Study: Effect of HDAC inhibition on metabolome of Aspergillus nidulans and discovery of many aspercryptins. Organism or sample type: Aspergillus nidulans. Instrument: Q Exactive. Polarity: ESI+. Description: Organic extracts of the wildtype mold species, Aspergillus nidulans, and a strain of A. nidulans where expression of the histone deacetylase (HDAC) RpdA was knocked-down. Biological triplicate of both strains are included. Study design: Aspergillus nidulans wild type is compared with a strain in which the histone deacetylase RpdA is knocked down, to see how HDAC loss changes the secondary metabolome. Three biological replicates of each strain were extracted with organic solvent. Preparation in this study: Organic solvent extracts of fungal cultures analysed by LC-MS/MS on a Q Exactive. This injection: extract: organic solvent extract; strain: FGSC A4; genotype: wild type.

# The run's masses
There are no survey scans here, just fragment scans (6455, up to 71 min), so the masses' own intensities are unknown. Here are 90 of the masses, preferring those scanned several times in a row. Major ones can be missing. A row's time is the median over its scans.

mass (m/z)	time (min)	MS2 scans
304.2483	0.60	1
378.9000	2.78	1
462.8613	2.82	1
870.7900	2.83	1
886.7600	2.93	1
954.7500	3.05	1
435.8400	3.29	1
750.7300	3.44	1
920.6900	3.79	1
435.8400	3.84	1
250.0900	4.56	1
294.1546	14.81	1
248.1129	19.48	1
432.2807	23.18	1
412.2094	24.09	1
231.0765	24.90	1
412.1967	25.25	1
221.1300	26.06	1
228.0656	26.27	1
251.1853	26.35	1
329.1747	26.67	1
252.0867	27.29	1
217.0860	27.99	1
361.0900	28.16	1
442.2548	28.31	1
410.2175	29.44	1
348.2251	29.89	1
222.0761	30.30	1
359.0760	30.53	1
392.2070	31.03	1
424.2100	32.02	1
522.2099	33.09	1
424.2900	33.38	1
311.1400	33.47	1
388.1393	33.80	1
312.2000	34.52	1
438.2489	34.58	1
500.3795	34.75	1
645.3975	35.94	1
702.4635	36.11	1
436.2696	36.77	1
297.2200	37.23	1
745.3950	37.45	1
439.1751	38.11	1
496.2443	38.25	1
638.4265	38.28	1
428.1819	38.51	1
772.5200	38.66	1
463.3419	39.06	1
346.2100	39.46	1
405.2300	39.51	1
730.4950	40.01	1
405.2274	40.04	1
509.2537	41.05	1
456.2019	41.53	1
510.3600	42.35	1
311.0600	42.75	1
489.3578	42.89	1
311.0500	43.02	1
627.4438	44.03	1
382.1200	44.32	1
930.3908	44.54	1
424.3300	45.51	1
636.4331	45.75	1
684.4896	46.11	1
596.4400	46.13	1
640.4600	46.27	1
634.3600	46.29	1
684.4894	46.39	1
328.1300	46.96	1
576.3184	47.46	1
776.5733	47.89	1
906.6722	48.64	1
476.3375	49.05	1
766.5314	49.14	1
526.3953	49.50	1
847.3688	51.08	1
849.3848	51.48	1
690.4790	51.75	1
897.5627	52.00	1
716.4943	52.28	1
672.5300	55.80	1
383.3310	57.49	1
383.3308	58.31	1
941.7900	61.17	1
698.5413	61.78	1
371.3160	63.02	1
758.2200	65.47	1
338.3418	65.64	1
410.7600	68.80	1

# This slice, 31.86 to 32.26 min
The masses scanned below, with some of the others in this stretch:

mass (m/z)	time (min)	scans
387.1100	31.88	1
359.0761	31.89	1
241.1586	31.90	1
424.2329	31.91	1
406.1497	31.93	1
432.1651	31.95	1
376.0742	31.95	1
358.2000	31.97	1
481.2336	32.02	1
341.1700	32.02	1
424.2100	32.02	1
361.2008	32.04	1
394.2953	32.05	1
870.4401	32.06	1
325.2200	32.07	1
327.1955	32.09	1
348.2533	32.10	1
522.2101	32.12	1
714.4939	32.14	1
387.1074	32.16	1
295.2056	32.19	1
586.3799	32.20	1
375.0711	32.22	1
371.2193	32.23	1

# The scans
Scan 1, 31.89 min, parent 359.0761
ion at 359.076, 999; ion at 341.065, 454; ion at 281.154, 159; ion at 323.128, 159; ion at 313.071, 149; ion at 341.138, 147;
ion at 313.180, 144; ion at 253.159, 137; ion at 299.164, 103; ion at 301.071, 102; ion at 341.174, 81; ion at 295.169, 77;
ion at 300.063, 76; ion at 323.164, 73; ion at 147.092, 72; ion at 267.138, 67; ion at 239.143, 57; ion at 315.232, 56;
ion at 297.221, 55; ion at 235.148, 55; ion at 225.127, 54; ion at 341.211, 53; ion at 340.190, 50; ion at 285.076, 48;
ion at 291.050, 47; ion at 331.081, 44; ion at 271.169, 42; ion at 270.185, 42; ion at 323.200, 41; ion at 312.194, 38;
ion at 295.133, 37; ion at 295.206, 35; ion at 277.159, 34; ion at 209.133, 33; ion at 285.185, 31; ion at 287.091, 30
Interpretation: Ion formula probably C18H15O8+.

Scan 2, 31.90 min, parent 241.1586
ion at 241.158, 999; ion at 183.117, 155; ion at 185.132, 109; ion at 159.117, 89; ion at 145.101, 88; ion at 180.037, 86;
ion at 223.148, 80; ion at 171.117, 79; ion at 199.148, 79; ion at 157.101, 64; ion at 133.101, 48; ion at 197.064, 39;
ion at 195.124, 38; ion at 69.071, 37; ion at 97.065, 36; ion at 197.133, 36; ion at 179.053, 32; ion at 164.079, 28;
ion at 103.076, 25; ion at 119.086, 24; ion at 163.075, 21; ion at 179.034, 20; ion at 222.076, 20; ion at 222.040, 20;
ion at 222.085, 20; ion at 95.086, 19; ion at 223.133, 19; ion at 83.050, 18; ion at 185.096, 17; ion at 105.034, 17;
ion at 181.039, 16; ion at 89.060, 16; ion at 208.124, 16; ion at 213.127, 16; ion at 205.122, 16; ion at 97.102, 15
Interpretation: Composition C17H21O+; not identified further.
Peak assignments:
- 241.158 C17H21O+ (precursor)
- 223.148 C17H19+ loss of H2O
- 213.127 C15H17O+ loss of C2H4
- 208.124 C16H16+•
- 199.148 C15H19+ loss of C2H2O
- 197.133 C15H17+ loss of C2H4O
- 185.132 C14H17+ loss of C3H4O
- 185.096 C13H13O+ loss of C4H8
- 183.117 C14H15+ loss of C3H6O
- 171.117 C13H15+ loss of C4H6O
- 159.117 C12H15+ loss of C5H6O
- 157.101 C12H13+ loss of C5H8O
- 145.101 C11H13+ loss of C6H8O
- 133.101 C10H13+
- 119.086 C9H11+
- 105.034 C7H5O+
- 97.102 C7H13+
- 97.065 C6H9O+
- 95.086 C7H11+
- 83.050 C5H7O+
- 69.071 C5H9+

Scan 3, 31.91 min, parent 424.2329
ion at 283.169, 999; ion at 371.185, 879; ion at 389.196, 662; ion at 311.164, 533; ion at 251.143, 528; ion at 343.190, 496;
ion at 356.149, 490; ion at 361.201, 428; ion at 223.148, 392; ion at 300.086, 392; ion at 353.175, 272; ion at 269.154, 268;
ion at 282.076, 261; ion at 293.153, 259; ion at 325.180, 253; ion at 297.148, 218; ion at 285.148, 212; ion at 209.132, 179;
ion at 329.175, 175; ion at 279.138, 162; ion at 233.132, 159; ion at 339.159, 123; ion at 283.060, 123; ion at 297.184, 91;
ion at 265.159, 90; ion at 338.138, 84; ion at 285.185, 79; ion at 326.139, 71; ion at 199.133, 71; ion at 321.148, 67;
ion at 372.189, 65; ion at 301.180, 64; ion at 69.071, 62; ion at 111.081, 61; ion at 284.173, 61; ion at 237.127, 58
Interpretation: Likely formula C22H30O7 ([M+NH4]+, ion C22H34NO7+).
Possible structures for C22H30O7 [M+NH4]+ (probability):
- 18% C=C1CC23CC1(O)CCC2C1(C=O)CC(O)CC(C)(C(=O)OC)C1C3C(=O)OC
- 5% C=C1C(O)C23CC1(O)CCC2C1(C=O)CCCC(C)(C(=O)OC)C1C3C(=O)OC
- 5% C=C1CC23CC1(O)C(O)CC2C1(C=O)CCCC(C)(C(=O)OC)C1C3C(=O)OC
- 4% C=C1CC23CC1(O)CCC2C1(C=O)CCC(O)C(C)(C(=O)OC)C1C3C(=O)OC
- 68% something else
Peak assignments:
- 389.196 C22H29O6+ loss of H2O + NH3
- 371.185 C22H27O5+ loss of 2 H2O + NH3
- 361.201 C21H29O5+ loss of CH5NO2
- 353.175 C22H25O4+
- 343.190 C21H27O4+
- 339.159 C21H23O4+
- 329.175 C20H25O4+
- 326.139 C19H20NO4+
- 325.180 C21H25O3+
- 321.148 C21H21O3+
- 311.164 C20H23O3+
- 301.180 C19H25O3+
- 297.184 C20H25O2+
- 297.148 C19H21O3+
- 293.153 C20H21O2+
- 285.185 C19H25O2+
- 283.169 C19H23O2+
- 279.138 C19H19O2+
- 265.159 C19H21O+
- 233.132 C18H17+
- 223.148 C17H19+
- 209.132 C16H17+
- 199.133 C11H19O3+
- 111.081 C7H11O+
- 69.071 C5H9+

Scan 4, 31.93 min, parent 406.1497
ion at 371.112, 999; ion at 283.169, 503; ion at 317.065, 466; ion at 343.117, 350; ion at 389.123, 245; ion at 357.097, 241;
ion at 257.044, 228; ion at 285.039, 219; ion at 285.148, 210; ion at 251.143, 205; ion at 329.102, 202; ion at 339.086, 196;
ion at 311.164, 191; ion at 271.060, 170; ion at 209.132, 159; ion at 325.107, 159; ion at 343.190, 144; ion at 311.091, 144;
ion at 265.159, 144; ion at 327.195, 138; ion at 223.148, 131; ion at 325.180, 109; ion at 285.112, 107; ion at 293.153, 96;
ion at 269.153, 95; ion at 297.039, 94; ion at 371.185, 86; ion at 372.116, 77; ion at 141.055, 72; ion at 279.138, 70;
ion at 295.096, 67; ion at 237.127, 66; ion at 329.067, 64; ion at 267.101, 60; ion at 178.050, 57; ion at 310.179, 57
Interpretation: Composition C20H24NO8+; not identified further.
Peak assignments:
- 389.123 C20H21O8+ loss of NH3
- 371.112 C20H19O7+ loss of H2O + NH3
- 357.097 C19H17O7+
- 343.117 C19H19O6+ loss of CH5NO2
- 339.086 C19H15O6+
- 329.102 C18H17O6+ loss of C2H7NO2
- 329.067 C17H13O7+
- 325.107 C19H17O5+
- 317.065 C16H13O7+ loss of C4H11NO
- 311.091 C18H15O5+
- 295.096 C18H15O4+
- 285.148 C18H21O3+
- 285.112 C17H17O4+
- 279.138 C19H19O2+
- 271.060 C15H11O5+
- 269.153 C18H21O2+
- 267.101 C17H15O3+
- 265.159 C19H21O+
- 257.044 C14H9O5+
- 251.143 C18H19O+
- 237.127 C17H17O+
- 223.148 C17H19+
- 209.132 C16H17+
- 178.050 C9H8NO3+
- 141.055 C7H9O3+

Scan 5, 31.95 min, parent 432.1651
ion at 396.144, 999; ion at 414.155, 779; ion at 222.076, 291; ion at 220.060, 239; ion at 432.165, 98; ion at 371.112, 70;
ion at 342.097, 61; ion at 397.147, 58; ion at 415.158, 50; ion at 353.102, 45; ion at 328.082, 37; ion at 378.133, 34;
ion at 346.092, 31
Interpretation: Likely formula C22H25NO8 ([M+H]+, ion C22H26NO8+).
Peak assignments:
- 432.165 C22H26NO8+ (precursor)
- 414.155 C22H24NO7+ loss of H2O
- 396.144 C22H22NO6+ loss of 2 H2O
- 371.112 C20H19O7+ loss of C2H7NO
- 353.102 C20H17O6+
- 342.097 C18H16NO6+ loss of C4H10O2
- 222.076 C11H12NO4+
- 220.060 C11H10NO4+

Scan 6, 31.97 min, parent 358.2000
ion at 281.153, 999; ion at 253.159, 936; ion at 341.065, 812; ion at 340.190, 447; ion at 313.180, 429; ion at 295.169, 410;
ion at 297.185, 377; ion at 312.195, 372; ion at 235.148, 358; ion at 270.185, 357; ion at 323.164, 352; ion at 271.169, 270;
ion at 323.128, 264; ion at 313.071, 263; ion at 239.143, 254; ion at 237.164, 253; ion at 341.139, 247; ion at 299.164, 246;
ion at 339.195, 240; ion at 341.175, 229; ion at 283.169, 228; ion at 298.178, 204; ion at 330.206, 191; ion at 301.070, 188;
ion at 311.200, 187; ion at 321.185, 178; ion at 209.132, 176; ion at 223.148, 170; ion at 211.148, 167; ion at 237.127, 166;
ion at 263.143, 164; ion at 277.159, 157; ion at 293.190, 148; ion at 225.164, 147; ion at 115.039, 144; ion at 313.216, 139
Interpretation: Composition C21H28NO4+; not identified further.
Peak assignments:
- 341.175 C21H25O4+ loss of NH3
- 340.190 C21H26NO3+ loss of H2O
- 330.206 C20H28NO3+ loss of CO
- 323.164 C21H23O3+ loss of H2O + NH3
- 313.180 C20H25O3+ loss of CH3NO
- 299.164 C19H23O3+ loss of C2H5NO
- 297.185 C20H25O2+ loss of CH3NO2
- 295.169 C20H23O2+ loss of CH5NO2
- 283.169 C19H23O2+ loss of C2H5NO2
- 281.153 C19H21O2+ loss of C2H7NO2
- 277.159 C20H21O+
- 271.169 C18H23O2+ loss of C3H5NO2
- 270.185 C18H24NO+ loss of C3H4O3
- 263.143 C19H19O+
- 253.159 C18H21O+
- 239.143 C17H19O+
- 237.164 C18H21+
- 237.127 C17H17O+
- 235.148 C18H19+
- 225.164 C17H21+
- 223.148 C17H19+
- 211.148 C16H19+
- 209.132 C16H17+
- 115.039 C5H7O3+

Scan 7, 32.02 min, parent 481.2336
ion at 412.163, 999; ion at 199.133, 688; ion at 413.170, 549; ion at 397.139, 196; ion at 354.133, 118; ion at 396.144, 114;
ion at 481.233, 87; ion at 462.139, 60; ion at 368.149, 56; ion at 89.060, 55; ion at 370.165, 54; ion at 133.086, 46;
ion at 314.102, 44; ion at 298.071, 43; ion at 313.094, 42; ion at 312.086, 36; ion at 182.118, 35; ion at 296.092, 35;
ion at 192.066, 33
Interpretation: Mass differences fit C5H8 to 413.170. Formula candidates: C27H33N2O6+, score 0.69. Assuming C27H33N2O6+: fragment formulas: 413.170 C22H25N2O6+, 397.139 C21H21N2O6+, 396.144 C22H22NO6+, 370.165 C21H24NO5+, 368.149 C21H22NO5+, 354.133 C20H20NO5+, 314.102 C17H16NO5+, 298.071 C16H12NO5+, 199.133 C11H19O3+.

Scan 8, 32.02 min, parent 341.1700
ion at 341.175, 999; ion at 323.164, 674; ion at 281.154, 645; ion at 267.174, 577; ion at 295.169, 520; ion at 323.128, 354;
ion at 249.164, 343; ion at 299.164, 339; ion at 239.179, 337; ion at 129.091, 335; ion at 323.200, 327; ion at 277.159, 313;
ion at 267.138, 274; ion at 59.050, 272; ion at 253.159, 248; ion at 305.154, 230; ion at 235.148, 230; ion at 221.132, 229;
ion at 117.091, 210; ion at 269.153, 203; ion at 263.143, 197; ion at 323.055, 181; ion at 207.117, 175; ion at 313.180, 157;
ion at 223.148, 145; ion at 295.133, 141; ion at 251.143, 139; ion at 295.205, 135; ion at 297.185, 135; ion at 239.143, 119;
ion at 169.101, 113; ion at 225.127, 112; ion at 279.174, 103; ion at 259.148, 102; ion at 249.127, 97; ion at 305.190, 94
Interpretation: Low-mass fragments fit 169.101 C13H13+, 117.091 C6H13O2+, 59.050 C3H7O+.

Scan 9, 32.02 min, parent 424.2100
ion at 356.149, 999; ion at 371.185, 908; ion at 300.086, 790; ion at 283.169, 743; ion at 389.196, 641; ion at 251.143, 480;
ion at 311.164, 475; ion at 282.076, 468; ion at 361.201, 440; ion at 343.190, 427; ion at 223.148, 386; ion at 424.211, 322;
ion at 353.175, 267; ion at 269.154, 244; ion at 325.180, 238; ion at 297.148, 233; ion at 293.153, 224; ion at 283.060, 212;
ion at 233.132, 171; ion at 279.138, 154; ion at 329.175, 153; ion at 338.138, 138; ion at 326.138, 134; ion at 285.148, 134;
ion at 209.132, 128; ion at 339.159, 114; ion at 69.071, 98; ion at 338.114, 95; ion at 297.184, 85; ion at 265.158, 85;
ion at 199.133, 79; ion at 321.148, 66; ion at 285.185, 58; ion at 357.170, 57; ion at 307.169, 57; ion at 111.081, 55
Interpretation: Mass differences fit C5H8 to 356.149. Low-mass fragments fit 111.081 C7H11O+, 69.071 C5H9+. Formula candidates: C25H30NO5+, score 0.11.

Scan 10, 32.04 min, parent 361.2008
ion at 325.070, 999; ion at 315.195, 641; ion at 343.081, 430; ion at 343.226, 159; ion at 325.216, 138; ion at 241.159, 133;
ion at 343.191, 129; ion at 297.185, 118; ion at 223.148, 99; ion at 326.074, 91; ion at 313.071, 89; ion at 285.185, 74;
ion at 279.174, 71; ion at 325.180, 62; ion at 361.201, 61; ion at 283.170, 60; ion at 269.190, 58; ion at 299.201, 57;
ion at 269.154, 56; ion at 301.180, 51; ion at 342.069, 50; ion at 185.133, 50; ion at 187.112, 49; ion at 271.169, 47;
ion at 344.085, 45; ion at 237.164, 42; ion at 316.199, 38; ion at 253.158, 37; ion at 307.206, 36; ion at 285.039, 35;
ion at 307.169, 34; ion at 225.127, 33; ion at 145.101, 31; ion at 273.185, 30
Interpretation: Composition C21H29O5+; not identified further. Some main peaks are unassigned, so the spectrum may be mixed.

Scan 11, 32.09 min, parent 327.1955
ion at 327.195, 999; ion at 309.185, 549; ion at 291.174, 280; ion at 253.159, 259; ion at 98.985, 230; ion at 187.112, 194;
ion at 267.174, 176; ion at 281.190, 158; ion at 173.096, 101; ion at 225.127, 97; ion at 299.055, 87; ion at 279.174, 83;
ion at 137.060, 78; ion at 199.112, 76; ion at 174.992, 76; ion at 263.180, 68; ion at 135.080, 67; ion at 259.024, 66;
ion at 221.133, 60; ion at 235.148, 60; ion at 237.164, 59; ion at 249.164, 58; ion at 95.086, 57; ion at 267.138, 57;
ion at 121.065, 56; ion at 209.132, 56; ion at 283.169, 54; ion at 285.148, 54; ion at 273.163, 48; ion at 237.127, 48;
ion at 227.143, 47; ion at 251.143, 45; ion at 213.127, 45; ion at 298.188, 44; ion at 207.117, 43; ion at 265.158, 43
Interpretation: Ion formula probably C21H27O3+.
Peak assignments:
- 327.195 C21H27O3+ (precursor)
- 309.185 C21H25O2+ loss of H2O
- 291.174 C21H23O+ loss of 2 H2O
- 285.148 C18H21O3+ loss of C3H6
- 283.169 C19H23O2+ loss of C2H4O
- 281.190 C20H25O+ loss of CH2O2
- 279.174 C20H23O+ loss of CH4O2
- 273.163 C21H21+ loss of 3 H2O
- 267.174 C19H23O+ loss of C2H4O2
- 267.138 C18H19O2+ loss of C3H8O
- 265.158 C19H21O+ loss of C2H6O2
- 263.180 C20H23+ loss of CH2O2 + H2O
- 253.159 C18H21O+ loss of C3H6O2
- 251.143 C18H19O+ loss of C3H8O2
- 249.164 C19H21+ loss of C2H6O3
- 237.164 C18H21+ loss of C3H6O3
- 237.127 C17H17O+ loss of C4H10O2
- 235.148 C18H19+ loss of C3H8O3
- 227.143 C16H19O+
- 225.127 C16H17O+
- 221.133 C17H17+
- 213.127 C15H17O+
- 209.132 C16H17+
- 207.117 C16H15+
- 199.112 C14H15O+
- 187.112 C13H15O+
- 173.096 C12H13O+
- 137.060 C8H9O2+
- 135.080 C9H11O+
- 121.065 C8H9O+
- 95.086 C7H11+

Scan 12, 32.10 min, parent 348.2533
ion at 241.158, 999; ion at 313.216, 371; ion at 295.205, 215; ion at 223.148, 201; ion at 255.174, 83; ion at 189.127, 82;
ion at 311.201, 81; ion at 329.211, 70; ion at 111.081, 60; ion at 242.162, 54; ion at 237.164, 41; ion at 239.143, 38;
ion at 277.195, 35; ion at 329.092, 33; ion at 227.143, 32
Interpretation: Likely formula C21H30O3 ([M+NH4]+, ion C21H34NO3+). Some main peaks are unassigned, so the spectrum may be mixed.

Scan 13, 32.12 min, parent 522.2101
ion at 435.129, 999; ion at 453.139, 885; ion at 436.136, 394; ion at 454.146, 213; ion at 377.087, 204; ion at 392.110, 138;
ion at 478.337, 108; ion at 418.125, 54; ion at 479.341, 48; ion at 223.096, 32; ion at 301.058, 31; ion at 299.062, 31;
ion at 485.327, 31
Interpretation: Ion formula probably C27H33NNaO8+.
Peak assignments:
- 453.139 C22H24NNaO8+•
- 436.136 C22H23NNaO7+ loss of C5H10O
- 435.129 C22H22NNaO7+•
- 418.125 C22H21NNaO6+
- 392.110 C20H19NNaO6+
- 377.087 C19H16NNaO6+•

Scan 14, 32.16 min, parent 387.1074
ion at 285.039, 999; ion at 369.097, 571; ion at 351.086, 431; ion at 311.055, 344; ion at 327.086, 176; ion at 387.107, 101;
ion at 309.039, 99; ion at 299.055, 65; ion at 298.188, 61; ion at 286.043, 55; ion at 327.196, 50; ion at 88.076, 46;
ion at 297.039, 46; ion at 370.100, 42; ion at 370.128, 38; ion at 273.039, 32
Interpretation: Likely formula C20H18O8 ([M+H]+, ion C20H19O8+). Class: Anthracenes.
Possible structures for C20H18O8 [M+H]+ (probability):
- 19% versicolorone, CC(=O)CCC(CO)c1c(O)cc2c(c1O)C(=O)c1c(O)cc(O)cc1C2=O
- 8% CC1(O)CCC(c2c(O)cc3c(c2O)C(=O)c2c(O)cc(O)cc2C3=O)CO1
- 7% CC(=O)CCCC(O)c1c(O)cc2c(c1O)C(=O)c1c(O)cc(O)cc1C2=O
- 66% something else
Peak assignments:
- 387.107 C20H19O8+ (precursor)
- 369.097 C20H17O7+ loss of H2O
- 351.086 C20H15O6+ loss of 2 H2O
- 327.086 C18H15O6+ loss of C2H4O2
- 311.055 C17H11O6+ loss of C3H8O2
- 309.039 C17H9O6+
- 299.055 C16H11O6+ loss of C4H8O2
- 297.039 C16H9O6+ loss of C4H10O2
- 285.039 C15H9O6+

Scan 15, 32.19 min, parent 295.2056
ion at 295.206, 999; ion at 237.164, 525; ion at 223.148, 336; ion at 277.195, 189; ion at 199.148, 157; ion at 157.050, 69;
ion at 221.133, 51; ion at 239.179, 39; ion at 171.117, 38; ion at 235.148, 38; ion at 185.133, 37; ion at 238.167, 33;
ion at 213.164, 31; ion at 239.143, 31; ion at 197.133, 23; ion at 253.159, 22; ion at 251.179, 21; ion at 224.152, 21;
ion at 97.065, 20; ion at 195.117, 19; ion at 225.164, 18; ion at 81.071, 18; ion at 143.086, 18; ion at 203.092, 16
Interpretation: Ion formula probably C21H27O+.
Peak assignments:
- 295.206 C21H27O+ (precursor)
- 277.195 C21H25+ loss of H2O
- 253.159 C18H21O+ loss of C3H6
- 251.179 C19H23+ loss of C2H4O
- 239.179 C18H23+ loss of C3H4O
- 239.143 C17H19O+ loss of C4H8
- 237.164 C18H21+ loss of C3H6O
- 235.148 C18H19+ loss of C3H8O
- 223.148 C17H19+ loss of C4H8O
- 221.133 C17H17+ loss of C4H10O
- 213.164 C16H21+ loss of C5H6O
- 199.148 C15H19+ loss of C6H8O
- 197.133 C15H17+ loss of C6H10O
- 185.133 C14H17+
- 171.117 C13H15+

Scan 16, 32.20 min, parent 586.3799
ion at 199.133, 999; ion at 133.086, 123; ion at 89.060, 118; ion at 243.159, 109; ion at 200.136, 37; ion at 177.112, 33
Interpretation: Likely formula C27H52O12 ([M+NH4]+, ion C27H56NO12+).
Peak assignments:
- 243.159 C13H23O4+
- 199.133 C11H19O3+
- 133.086 C6H13O3+
- 89.060 C4H9O2+

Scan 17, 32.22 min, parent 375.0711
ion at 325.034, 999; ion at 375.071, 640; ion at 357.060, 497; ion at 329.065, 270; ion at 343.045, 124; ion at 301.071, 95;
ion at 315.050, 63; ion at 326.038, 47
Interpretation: Composition C18H15O9+; not identified further.
Peak assignments:
- 375.071 C18H15O9+ (precursor)
- 357.060 C18H13O8+ loss of H2O
- 343.045 C17H11O8+ loss of CH4O
- 329.065 C17H13O7+ loss of CH2O2
- 325.034 C17H9O7+
- 315.050 C16H11O7+ loss of C2H4O2
- 301.071 C16H13O6+ loss of C2H2O3

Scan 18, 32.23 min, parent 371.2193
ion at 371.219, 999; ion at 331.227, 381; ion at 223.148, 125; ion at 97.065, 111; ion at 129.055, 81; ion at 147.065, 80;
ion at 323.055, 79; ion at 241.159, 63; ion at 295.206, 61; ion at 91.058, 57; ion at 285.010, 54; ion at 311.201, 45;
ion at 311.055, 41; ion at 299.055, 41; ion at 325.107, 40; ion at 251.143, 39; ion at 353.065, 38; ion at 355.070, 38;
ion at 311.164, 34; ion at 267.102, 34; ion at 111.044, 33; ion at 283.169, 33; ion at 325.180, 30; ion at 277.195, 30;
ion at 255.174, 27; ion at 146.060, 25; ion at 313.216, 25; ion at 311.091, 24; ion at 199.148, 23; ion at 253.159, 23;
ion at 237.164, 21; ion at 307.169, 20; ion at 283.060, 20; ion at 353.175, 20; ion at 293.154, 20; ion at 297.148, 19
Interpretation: Ion formula probably C21H32NaO4+.
Peak assignments:
- 371.219 C21H32NaO4+ (precursor)
- 325.180 C19H26NaO3+ loss of C2H6O
- 311.201 C21H27O2+
- 311.164 C18H24NaO3+ loss of C3H8O
- 297.148 C17H22NaO3+ loss of C4H10O
- 295.206 C21H27O+
- 283.169 C19H23O2+
- 277.195 C21H25+
- 255.174 C18H23O+
- 253.159 C18H21O+
- 251.143 C18H19O+
- 241.159 C17H21O+
- 237.164 C18H21+
- 199.148 C15H19+
- 147.065 C6H11O4+
- 129.055 C6H9O3+
- 111.044 C6H7O2+
- 97.065 C6H9O+

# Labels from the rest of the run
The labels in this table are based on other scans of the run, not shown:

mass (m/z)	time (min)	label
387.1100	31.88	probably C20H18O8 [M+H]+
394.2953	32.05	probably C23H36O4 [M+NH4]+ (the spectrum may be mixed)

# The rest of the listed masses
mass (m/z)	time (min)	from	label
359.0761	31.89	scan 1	tentatively C18H15O8+
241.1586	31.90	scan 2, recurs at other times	C17H21O+ (perhaps background, or a peak's tail)
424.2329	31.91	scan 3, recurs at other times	probably C22H30O7 [M+NH4]+ (perhaps background, or a peak's tail)
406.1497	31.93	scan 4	C20H24NO8+
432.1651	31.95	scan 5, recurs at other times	probably C22H25NO8 [M+H]+ (perhaps background, or a peak's tail)
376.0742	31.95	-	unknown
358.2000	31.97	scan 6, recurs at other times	C21H28NO4+ (perhaps background, or a peak's tail)
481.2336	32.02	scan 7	unknown
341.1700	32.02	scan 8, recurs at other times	unknown (perhaps background, or a peak's tail)
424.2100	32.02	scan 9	unknown
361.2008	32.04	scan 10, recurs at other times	probably C21H29O5+ (the spectrum may be mixed) (perhaps background, or a peak's tail)
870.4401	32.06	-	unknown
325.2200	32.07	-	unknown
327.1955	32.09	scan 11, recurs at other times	tentatively C21H27O3+ (perhaps background, or a peak's tail)
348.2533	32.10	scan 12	probably C21H30O3 [M+NH4]+ (the spectrum may be mixed)
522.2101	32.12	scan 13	tentatively C27H33NNaO8+
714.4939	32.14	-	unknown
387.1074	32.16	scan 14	probably C20H18O8 [M+H]+
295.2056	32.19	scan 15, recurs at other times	tentatively C21H27O+ (perhaps background, or a peak's tail)
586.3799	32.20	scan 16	probably C27H52O12 [M+NH4]+
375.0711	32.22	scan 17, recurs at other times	C18H15O9+ (perhaps background, or a peak's tail)
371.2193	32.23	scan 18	tentatively C21H32NaO4+